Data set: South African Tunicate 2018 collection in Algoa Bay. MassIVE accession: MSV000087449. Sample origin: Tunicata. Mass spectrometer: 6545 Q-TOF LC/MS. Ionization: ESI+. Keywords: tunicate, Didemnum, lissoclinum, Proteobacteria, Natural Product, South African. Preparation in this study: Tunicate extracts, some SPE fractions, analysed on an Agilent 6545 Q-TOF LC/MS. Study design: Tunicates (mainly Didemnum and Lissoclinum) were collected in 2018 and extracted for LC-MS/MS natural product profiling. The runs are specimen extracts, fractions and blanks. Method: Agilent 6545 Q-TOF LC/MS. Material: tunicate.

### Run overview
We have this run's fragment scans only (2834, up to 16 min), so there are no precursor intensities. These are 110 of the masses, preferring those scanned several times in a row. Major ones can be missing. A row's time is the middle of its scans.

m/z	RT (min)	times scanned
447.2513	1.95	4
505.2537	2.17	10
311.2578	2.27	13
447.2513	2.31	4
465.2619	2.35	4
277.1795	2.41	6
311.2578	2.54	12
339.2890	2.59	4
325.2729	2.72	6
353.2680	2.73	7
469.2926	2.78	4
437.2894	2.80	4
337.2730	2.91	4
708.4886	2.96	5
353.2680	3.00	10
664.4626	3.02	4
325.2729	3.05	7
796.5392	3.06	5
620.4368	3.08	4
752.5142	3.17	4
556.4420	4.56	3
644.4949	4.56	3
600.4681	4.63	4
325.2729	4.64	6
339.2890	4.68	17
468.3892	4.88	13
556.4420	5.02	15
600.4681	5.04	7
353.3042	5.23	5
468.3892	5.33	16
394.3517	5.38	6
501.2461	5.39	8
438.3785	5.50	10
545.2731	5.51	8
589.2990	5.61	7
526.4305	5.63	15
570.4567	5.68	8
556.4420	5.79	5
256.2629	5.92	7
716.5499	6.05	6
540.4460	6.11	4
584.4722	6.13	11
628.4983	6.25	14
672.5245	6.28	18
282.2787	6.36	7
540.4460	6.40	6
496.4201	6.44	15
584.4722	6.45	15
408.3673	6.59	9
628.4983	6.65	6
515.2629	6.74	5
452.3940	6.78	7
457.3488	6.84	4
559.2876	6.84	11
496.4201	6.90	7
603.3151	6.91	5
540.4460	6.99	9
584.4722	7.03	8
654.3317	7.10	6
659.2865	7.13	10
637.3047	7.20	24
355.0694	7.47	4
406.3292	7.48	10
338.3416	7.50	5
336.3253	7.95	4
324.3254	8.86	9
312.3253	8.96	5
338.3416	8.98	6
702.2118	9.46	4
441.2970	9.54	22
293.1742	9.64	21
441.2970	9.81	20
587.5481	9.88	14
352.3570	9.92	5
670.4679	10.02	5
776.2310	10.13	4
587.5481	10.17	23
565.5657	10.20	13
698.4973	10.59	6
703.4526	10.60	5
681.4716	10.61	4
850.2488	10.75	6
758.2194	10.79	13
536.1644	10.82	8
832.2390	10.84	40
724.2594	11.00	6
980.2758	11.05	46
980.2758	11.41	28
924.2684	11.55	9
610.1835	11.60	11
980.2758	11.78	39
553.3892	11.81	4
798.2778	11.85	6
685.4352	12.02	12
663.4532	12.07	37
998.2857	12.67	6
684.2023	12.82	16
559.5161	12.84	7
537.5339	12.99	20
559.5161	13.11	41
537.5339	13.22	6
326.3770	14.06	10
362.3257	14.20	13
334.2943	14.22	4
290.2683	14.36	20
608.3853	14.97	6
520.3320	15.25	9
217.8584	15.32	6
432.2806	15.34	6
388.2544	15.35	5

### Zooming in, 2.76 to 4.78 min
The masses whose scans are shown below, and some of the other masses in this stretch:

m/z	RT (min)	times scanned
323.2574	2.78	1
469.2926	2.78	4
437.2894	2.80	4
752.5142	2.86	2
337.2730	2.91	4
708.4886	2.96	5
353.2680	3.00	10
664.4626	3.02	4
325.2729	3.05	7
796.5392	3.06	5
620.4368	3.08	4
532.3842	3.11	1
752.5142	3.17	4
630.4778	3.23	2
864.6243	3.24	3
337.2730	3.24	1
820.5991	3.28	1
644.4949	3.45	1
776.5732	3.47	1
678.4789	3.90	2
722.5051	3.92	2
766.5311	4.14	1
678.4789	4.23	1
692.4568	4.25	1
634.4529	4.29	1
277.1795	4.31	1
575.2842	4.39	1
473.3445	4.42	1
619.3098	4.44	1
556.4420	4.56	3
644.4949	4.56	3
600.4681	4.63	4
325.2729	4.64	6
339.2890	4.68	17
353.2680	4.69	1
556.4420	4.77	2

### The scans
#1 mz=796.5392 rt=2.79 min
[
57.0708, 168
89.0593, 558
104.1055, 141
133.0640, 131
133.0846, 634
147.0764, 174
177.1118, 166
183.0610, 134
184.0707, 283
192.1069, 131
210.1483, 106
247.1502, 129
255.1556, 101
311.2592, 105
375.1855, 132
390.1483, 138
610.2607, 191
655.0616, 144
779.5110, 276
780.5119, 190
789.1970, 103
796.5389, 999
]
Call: Losses from the precursor: NH3 to 779.5110. Fragments with one fitting formula: 147.0764 C5H11N2O3+, 89.0593 C4H9O2+.

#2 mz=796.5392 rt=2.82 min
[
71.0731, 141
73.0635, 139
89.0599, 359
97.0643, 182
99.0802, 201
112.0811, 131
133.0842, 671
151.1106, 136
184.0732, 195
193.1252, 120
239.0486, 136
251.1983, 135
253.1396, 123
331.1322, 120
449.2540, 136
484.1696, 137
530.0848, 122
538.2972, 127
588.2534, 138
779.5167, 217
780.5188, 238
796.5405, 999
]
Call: Tentative composition C40H78NO14+. A better scan would help confirm this.

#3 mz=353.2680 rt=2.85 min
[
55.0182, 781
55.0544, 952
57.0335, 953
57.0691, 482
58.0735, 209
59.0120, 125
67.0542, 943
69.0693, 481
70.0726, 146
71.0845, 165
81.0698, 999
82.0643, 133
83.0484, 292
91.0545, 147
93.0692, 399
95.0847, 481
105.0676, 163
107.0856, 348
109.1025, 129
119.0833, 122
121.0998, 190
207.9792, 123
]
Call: C21H37O4+; most likely C21H36O4 as [M+H]+. No structure assigned. Estimated probability 0.75.
Peak formulas, by exact mass:
- 107.0856 C8H11+
- 95.0847 C7H11+
- 93.0692 C7H9+
- 91.0545 C7H7+
- 83.0484 C5H7O+
- 81.0698 C6H9+
- 69.0693 C5H9+
- 67.0542 C5H7+
- 59.0120 C2H3O2+
- 57.0691 C4H9+
- 57.0335 C3H5O+
- 55.0544 C4H7+
- 55.0182 C3H3O+

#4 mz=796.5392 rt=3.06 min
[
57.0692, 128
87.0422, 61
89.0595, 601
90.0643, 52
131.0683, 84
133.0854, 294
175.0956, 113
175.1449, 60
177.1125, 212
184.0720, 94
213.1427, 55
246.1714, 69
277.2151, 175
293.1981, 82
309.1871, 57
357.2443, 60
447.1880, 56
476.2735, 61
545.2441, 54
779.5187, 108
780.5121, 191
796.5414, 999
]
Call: Tentative composition C40H78NO14+. A better scan would help confirm this. Estimated probability 0.56.
Peak formulas, by exact mass:
- 796.5414 C40H78NO14+ precursor
- 780.5121 C39H74NO14+ loss of CH4
- 779.5187 C40H75O14+ loss of NH3
- 293.1981 C17H27NO3+•
- 277.2151 C18H29O2+
- 177.1125 C8H17O4+
- 175.0956 C8H15O4+
- 133.0854 C6H13O3+
- 89.0595 C4H9O2+
- 57.0692 C4H9+

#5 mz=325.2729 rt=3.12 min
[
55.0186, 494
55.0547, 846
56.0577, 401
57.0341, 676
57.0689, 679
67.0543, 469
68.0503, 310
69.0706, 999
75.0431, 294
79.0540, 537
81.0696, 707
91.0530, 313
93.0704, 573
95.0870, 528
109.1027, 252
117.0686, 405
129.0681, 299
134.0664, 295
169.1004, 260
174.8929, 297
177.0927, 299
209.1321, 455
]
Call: Tentative composition C20H37O3+.

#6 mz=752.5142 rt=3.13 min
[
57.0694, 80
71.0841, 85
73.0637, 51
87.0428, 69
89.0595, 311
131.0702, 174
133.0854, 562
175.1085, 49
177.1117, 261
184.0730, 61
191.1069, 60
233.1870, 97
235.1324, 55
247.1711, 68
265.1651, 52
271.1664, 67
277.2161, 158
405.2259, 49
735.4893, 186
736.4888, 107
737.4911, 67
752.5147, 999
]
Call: Tentative composition C38H74NO13+. Estimated probability 0.78.
Peak formulas, by exact mass:
- 752.5147 C38H74NO13+ precursor
- 735.4893 C38H71O13+ loss of NH3
- 405.2259 C23H33O6+
- 277.2161 C18H29O2+
- 265.1651 C12H25O6+
- 235.1324 C14H19O3+
- 191.1069 C12H15O2+
- 177.1117 C8H17O4+
- 133.0854 C6H13O3+
- 131.0702 C6H11O3+
- 89.0595 C4H9O2+
- 57.0694 C4H9+

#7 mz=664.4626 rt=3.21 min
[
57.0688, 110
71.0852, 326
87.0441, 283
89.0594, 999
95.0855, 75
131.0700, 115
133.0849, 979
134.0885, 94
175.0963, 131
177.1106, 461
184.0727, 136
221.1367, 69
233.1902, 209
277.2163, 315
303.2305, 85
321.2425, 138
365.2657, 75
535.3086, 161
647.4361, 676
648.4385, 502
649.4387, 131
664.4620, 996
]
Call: [M+NH4]+ of C34H62O11; best candidate, uncertain: Oxtoxynol-10, CC(C)(C)CC(C)(C)c1ccc(OCCOCCOCCOCCOCCOCCOCCOCCOCCOCCO)cc1. Estimated probability 0.58. Likely class: Benzene and substituted derivatives.
Peak formulas, by exact mass:
- 664.4620 C34H66NO11+ precursor
- 647.4361 C34H63O11+ loss of NH3
- 535.3086 C26H47O11+ loss of C8H19N
- 321.2425 C20H33O3+
- 303.2305 C20H31O2+
- 277.2163 C18H29O2+
- 233.1902 C16H25O+
- 175.0963 C8H15O4+
- 133.0849 C6H13O3+
- 131.0700 C6H11O3+
- 95.0855 C7H11+
- 89.0594 C4H9O2+
- 87.0441 C4H7O2+
- 71.0852 C5H11+
Ranked candidates for C34H62O11 [M+NH4]+:
- Oxtoxynol-10, CC(C)(C)CC(C)(C)c1ccc(OCCOCCOCCOCCOCCOCCOCCOCCOCCOCCO)cc1 0.58
- CCCCCCCCc1ccc(OCCOCCOCCOCCOCCOCCOCCOCCOCCOCCO)cc1 0.06
- CCCCCC(C)(C)c1ccc(OCCOCCOCCOCCOCCOCCOCCOCCOCCOCCO)cc1 0.04
- CC(C)(C)c1ccc(OCCOCCOCCOCCOCCOCCOCCOCCOCCOCCO)c(C(C)(C)C)c1 0.03
- other 0.29

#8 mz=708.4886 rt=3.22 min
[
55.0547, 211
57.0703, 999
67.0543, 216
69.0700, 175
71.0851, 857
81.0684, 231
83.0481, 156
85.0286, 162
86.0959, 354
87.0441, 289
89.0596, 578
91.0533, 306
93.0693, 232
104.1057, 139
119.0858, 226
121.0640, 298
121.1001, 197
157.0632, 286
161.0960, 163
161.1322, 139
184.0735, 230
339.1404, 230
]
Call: Tentative composition C36H70NO12+. A better scan would help confirm this. Estimated probability 0.77.
Peak formulas, by exact mass:
- 161.1322 C12H17+
- 161.0960 C11H13O+
- 121.0640 C8H9O+
- 119.0858 C9H11+
- 93.0693 C7H9+
- 91.0533 C7H7+
- 89.0596 C4H9O2+
- 87.0441 C4H7O2+
- 86.0959 C5H12N+
- 85.0286 C4H5O2+
- 71.0851 C5H11+
- 69.0700 C5H9+
- 67.0543 C5H7+
- 57.0703 C4H9+
- 55.0547 C4H7+
Ranked candidates for C36H66O12 [M+NH4]+:
- CCCCCCCCc1ccc(OCCOCCOCCOCCOCCOCCOCCOCCOCCOCCOCCO)cc1 0.15
- Octoxynol-11, CC(C)(C)CC(C)(C)c1ccc(OCCOCCOCCOCCOCCOCCOCCOCCOCCOCCOCCO)cc1 0.03
- other 0.82

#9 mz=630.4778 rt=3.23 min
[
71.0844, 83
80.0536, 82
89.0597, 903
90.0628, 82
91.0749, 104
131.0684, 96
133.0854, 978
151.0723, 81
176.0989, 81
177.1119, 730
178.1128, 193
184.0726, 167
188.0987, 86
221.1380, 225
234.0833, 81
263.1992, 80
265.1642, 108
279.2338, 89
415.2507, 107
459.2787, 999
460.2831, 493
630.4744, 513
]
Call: C31H68NO11+; most likely C31H64O11 as [M+NH4]+. No structure assigned. Estimated probability 0.74.
Peak formulas, by exact mass:
- 630.4744 C31H68NO11+ precursor
- 459.2787 C20H43O11+ loss of C11H25N
- 265.1642 C12H25O6+
- 263.1992 C17H27O2+
- 221.1380 C10H21O5+
- 177.1119 C8H17O4+
- 133.0854 C6H13O3+
- 91.0749 C4H11O2+
- 89.0597 C4H9O2+
Ranked candidates for C31H64O11 [M+NH4]+:
- CCCCCCCCCCCOCCOCCOCCOCCOCCOCCOCCOCCOCCOCCO 0.15
- other 0.85

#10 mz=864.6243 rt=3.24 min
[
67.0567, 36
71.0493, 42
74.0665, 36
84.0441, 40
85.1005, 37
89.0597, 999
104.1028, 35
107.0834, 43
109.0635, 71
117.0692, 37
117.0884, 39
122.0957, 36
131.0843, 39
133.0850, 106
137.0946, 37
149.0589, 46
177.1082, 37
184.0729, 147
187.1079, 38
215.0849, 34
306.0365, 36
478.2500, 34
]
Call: Tentative composition C42H90NO16+. Estimated probability 0.57.
Peak formulas, by exact mass:
- 149.0589 C9H9O2+
- 133.0850 C6H13O3+
- 89.0597 C4H9O2+
- 71.0493 C4H7O+
Ranked candidates for C42H86O16 [M+NH4]+:
- CCCCCCCCCCCCOCCOCCOCCOCCOCCOCCOCCOCCOCCOCCOCCOCCOCCOCCOCCO 0.20
- other 0.80

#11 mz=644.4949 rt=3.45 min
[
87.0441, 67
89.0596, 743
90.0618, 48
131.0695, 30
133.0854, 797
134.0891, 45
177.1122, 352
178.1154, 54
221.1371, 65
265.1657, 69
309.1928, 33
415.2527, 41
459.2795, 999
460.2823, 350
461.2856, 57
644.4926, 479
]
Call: C32H70NO11+; most likely C32H66O11 as [M+NH4]+. No structure assigned. Estimated probability 0.87. Likely class: Organooxygen compounds.
Peak formulas, by exact mass:
- 644.4926 C32H70NO11+ precursor
- 459.2795 C20H43O11+ loss of C12H27N
- 415.2527 C18H39O10+
- 265.1657 C12H25O6+
- 221.1371 C10H21O5+
- 177.1122 C8H17O4+
- 133.0854 C6H13O3+
- 89.0596 C4H9O2+
- 87.0441 C4H7O2+
Ranked candidates for C32H66O11 [M+NH4]+:
- CCCCCCCCCCCCOCCOCCOCCOCCOCCOCCOCCOCCOCCOCCO 0.20
- CC(C)CC(C)CC(CC(C)C)OCCOCCOCCOCCOCCOCCOCCOCCOCCOCCO 0.06
- CCCCCCCCCCC(C)OCCOCCOCCOCCOCCOCCOCCOCCOCCOCCO (in silico) 0.04
- other 0.70

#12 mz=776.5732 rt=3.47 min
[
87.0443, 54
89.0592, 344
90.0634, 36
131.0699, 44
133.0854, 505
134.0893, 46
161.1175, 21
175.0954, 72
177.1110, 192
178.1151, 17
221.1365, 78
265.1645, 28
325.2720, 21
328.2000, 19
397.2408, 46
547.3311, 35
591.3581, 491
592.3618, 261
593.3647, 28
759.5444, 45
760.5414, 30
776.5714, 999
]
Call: Tentative composition C38H82NO14+. Estimated probability 0.50. Likely class: Organooxygen compounds.
Peak formulas, by exact mass:
- 776.5714 C38H82NO14+ precursor
- 760.5414 C37H78NO14+ loss of CH4
- 759.5444 C38H79O14+ loss of NH3
- 591.3581 C26H55O14+ loss of C12H27N
- 547.3311 C24H51O13+
- 325.2720 C20H37O3+
- 265.1645 C12H25O6+
- 175.0954 C8H15O4+
- 161.1175 C8H17O3+
- 133.0854 C6H13O3+
- 131.0699 C6H11O3+
- 89.0592 C4H9O2+
- 87.0443 C4H7O2+
Ranked candidates for C38H78O14 [M+NH4]+:
- CCCCCCCCCCCCOCCOCCOCCOCCOCCOCCOCCOCCOCCOCCOCCOCCOCCO 0.42
- other 0.58

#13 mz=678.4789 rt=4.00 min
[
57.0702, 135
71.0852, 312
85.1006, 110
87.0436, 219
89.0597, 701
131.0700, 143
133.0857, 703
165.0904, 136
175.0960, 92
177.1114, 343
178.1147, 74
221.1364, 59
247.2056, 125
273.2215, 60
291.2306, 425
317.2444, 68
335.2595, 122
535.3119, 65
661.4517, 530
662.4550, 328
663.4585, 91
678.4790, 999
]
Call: C35H68NO11+; most likely C35H64O11 as [M+NH4]+. No structure assigned. Estimated probability 0.76.
Peak formulas, by exact mass:
- 678.4790 C35H68NO11+ precursor
- 661.4517 C35H65O11+ loss of NH3
- 535.3119 C26H47O11+ loss of C9H21N
- 335.2595 C21H35O3+
- 291.2306 C19H31O2+
- 273.2215 C19H29O+
- 247.2056 C17H27O+
- 177.1114 C8H17O4+
- 175.0960 C8H15O4+
- 165.0904 C10H13O2+
- 133.0857 C6H13O3+
- 131.0700 C6H11O3+
- 89.0597 C4H9O2+
- 87.0436 C4H7O2+
- 85.1006 C6H13+
- 71.0852 C5H11+
- 57.0702 C4H9+
Ranked candidates for C35H64O11 [M+NH4]+:
- CCCCCCCCCc1ccc(OCCOCCOCCOCCOCCOCCOCCOCCOCCOCCO)cc1 0.27
- CCCCCCC(C)(C)c1ccc(OCCOCCOCCOCCOCCOCCOCCOCCOCCOCCO)cc1 0.16
- CC(C)CC(C)CC(C)c1ccc(OCCOCCOCCOCCOCCOCCOCCOCCOCCOCCO)cc1 0.04
- other 0.53

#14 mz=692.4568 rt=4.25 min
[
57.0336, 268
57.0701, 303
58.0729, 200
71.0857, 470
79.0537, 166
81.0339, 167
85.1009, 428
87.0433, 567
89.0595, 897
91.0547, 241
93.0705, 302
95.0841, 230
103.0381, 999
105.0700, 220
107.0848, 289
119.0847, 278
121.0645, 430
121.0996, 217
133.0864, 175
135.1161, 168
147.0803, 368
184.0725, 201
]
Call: Fragments with one fitting formula: 135.1161 C10H15+, 133.0864 C6H13O3+, 119.0847 C9H11+, 107.0848 C8H11+, 105.0700 C8H9+, 103.0381 C4H7O3+, 93.0705 C7H9+, 91.0547 C7H7+, 89.0595 C4H9O2+, 87.0433 C4H7O2+, 85.1009 C6H13+, 81.0339 C5H5O+, 79.0537 C6H7+, 71.0857 C5H11+, 57.0701 C4H9+, 57.0336 C3H5O+. Candidate ion formulas, none certain: C35H66NO12+ 0.43.

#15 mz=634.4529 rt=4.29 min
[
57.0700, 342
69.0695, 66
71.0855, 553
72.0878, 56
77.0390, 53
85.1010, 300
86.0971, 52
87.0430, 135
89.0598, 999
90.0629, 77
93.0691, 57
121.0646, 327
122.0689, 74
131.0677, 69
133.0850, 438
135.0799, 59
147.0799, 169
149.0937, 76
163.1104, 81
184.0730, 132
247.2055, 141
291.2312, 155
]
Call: Ion formula C33H64NO10+; adduct and structure open. Estimated probability 1.00.
Peak formulas, by exact mass:
- 291.2312 C19H31O2+
- 247.2055 C17H27O+
- 147.0799 C10H11O+
- 135.0799 C9H11O+
- 133.0850 C6H13O3+
- 121.0646 C8H9O+
- 93.0691 C7H9+
- 89.0598 C4H9O2+
- 85.1010 C6H13+
- 77.0390 C6H5+
- 71.0855 C5H11+
- 69.0695 C5H9+
- 57.0700 C4H9+

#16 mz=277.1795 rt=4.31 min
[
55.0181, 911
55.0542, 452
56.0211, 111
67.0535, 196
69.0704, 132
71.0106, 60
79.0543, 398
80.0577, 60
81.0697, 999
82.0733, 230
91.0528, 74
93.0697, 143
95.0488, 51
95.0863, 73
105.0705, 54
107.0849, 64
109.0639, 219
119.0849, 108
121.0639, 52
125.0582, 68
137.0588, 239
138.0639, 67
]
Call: Ion formula C17H25O3+; adduct and structure open. Estimated probability 0.95.
Peak formulas, by exact mass:
- 137.0588 C8H9O2+ loss of C9H16O
- 121.0639 C8H9O+ loss of C9H16O2
- 119.0849 C9H11+ loss of C8H14O3
- 109.0639 C7H9O+ loss of C10H16O2
- 107.0849 C8H11+ loss of C9H14O3
- 105.0705 C8H9+ loss of C9H16O3
- 95.0863 C7H11+ loss of C10H14O3
- 95.0488 C6H7O+ loss of C11H18O2
- 93.0697 C7H9+ loss of C10H16O3
- 81.0697 C6H9+ loss of C11H16O3
- 79.0543 C6H7+ loss of C11H18O3
- 69.0704 C5H9+
- 67.0535 C5H7+
- 55.0542 C4H7+
- 55.0181 C3H3O+

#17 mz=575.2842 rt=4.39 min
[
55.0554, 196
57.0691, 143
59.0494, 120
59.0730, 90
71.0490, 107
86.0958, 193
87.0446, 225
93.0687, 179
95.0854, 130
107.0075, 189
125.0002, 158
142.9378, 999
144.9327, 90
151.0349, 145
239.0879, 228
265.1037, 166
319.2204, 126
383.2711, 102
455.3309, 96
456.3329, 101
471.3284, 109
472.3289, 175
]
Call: Fragments with one fitting formula: 95.0854 C7H11+, 87.0446 C4H7O2+, 86.0958 C5H12N+, 59.0494 C3H7O+, 57.0691 C4H9+.

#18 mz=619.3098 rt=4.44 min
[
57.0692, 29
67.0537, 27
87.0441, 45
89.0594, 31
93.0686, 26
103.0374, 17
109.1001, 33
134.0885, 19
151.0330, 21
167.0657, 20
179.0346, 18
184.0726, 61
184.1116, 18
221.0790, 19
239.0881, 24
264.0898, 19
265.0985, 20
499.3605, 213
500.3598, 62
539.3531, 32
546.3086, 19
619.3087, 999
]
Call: Losses from the precursor: SO3 to 539.3531. Fragments with one fitting formula: 89.0594 C4H9O2+, 87.0441 C4H7O2+, 67.0537 C5H7+, 57.0692 C4H9+.

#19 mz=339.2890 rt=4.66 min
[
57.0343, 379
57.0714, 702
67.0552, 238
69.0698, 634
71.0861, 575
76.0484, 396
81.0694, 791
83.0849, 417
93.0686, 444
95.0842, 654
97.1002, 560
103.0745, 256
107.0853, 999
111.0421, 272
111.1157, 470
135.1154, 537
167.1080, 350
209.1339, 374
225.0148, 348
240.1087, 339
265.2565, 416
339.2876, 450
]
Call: Ion formula C21H39O3+; adduct and structure open.

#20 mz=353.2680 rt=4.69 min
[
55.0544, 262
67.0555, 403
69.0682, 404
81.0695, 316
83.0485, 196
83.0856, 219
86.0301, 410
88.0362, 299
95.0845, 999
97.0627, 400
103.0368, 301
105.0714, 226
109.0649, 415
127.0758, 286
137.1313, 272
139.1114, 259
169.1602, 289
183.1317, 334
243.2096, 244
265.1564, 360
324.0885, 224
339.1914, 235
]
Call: Tentative composition C21H37O4+.

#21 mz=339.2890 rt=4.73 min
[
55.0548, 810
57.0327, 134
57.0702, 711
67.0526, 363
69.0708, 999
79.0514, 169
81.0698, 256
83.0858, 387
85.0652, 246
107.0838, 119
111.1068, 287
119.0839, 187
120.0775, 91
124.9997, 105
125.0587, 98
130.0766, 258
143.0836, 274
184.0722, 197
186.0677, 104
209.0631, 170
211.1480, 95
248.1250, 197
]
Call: Ion formula C21H39O3+; adduct and structure open. Estimated probability 0.99.
Peak formulas, by exact mass:
- 130.0766 C10H10+•
- 125.0587 C7H9O2+
- 85.0652 C5H9O+
- 83.0858 C6H11+
- 81.0698 C6H9+
- 69.0708 C5H9+
- 57.0702 C4H9+
- 57.0327 C3H5O+
- 55.0548 C4H7+

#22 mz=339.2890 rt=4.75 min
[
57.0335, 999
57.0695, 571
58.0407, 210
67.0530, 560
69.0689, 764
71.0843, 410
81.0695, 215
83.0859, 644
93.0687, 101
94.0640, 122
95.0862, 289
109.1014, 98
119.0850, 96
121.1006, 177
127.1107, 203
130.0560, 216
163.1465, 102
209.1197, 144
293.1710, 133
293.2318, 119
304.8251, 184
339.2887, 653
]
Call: Ion formula C21H39O3+; adduct and structure open. Estimated probability 1.00.
Peak formulas, by exact mass:
- 339.2887 C21H39O3+ precursor
- 127.1107 C8H15O+
- 121.1006 C9H13+
- 119.0850 C9H11+
- 109.1014 C8H13+
- 95.0862 C7H11+
- 83.0859 C6H11+
- 81.0695 C6H9+
- 69.0689 C5H9+
- 57.0695 C4H9+
- 57.0335 C3H5O+

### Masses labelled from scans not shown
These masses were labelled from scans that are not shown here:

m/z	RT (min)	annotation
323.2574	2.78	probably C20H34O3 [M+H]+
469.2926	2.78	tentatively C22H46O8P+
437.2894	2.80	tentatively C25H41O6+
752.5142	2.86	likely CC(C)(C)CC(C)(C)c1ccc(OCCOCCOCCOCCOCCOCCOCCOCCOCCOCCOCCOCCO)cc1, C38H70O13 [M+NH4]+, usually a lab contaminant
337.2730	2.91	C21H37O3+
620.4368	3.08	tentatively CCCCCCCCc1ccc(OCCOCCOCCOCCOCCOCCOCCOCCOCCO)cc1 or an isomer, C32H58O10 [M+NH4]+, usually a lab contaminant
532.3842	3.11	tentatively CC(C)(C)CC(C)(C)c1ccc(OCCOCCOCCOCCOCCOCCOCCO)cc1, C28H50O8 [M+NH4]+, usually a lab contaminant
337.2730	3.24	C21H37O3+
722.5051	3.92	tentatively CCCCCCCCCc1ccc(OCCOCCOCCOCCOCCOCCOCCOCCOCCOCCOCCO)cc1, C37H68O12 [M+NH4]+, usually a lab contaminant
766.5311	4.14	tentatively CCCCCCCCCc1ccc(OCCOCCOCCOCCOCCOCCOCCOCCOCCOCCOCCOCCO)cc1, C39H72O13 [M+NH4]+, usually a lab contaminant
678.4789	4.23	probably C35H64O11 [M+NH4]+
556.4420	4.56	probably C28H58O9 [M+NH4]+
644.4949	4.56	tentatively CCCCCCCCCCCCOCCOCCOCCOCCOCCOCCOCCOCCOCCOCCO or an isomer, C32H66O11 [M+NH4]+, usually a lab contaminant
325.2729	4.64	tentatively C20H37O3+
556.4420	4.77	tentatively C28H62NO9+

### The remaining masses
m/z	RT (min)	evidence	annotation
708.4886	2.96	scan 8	tentatively C36H70NO12+
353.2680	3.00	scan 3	probably C21H36O4 [M+H]+
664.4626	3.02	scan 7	tentatively Oxtoxynol-10, C34H62O11 [M+NH4]+, usually a lab contaminant
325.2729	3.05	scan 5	tentatively C20H37O3+
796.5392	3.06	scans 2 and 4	tentatively C40H78NO14+
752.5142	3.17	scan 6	tentatively C38H74NO13+
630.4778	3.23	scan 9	probably C31H64O11 [M+NH4]+
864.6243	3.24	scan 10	tentatively C42H90NO16+
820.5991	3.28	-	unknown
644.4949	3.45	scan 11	probably C32H66O11 [M+NH4]+
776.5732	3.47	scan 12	tentatively C38H82NO14+
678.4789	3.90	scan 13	probably C35H64O11 [M+NH4]+
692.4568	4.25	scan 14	unknown
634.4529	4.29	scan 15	C33H64NO10+
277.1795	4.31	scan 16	C17H25O3+
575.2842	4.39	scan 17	unknown
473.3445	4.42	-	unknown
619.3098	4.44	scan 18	unknown
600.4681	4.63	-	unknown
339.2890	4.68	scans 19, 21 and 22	probably C21H39O3+
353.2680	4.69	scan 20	tentatively C21H37O4+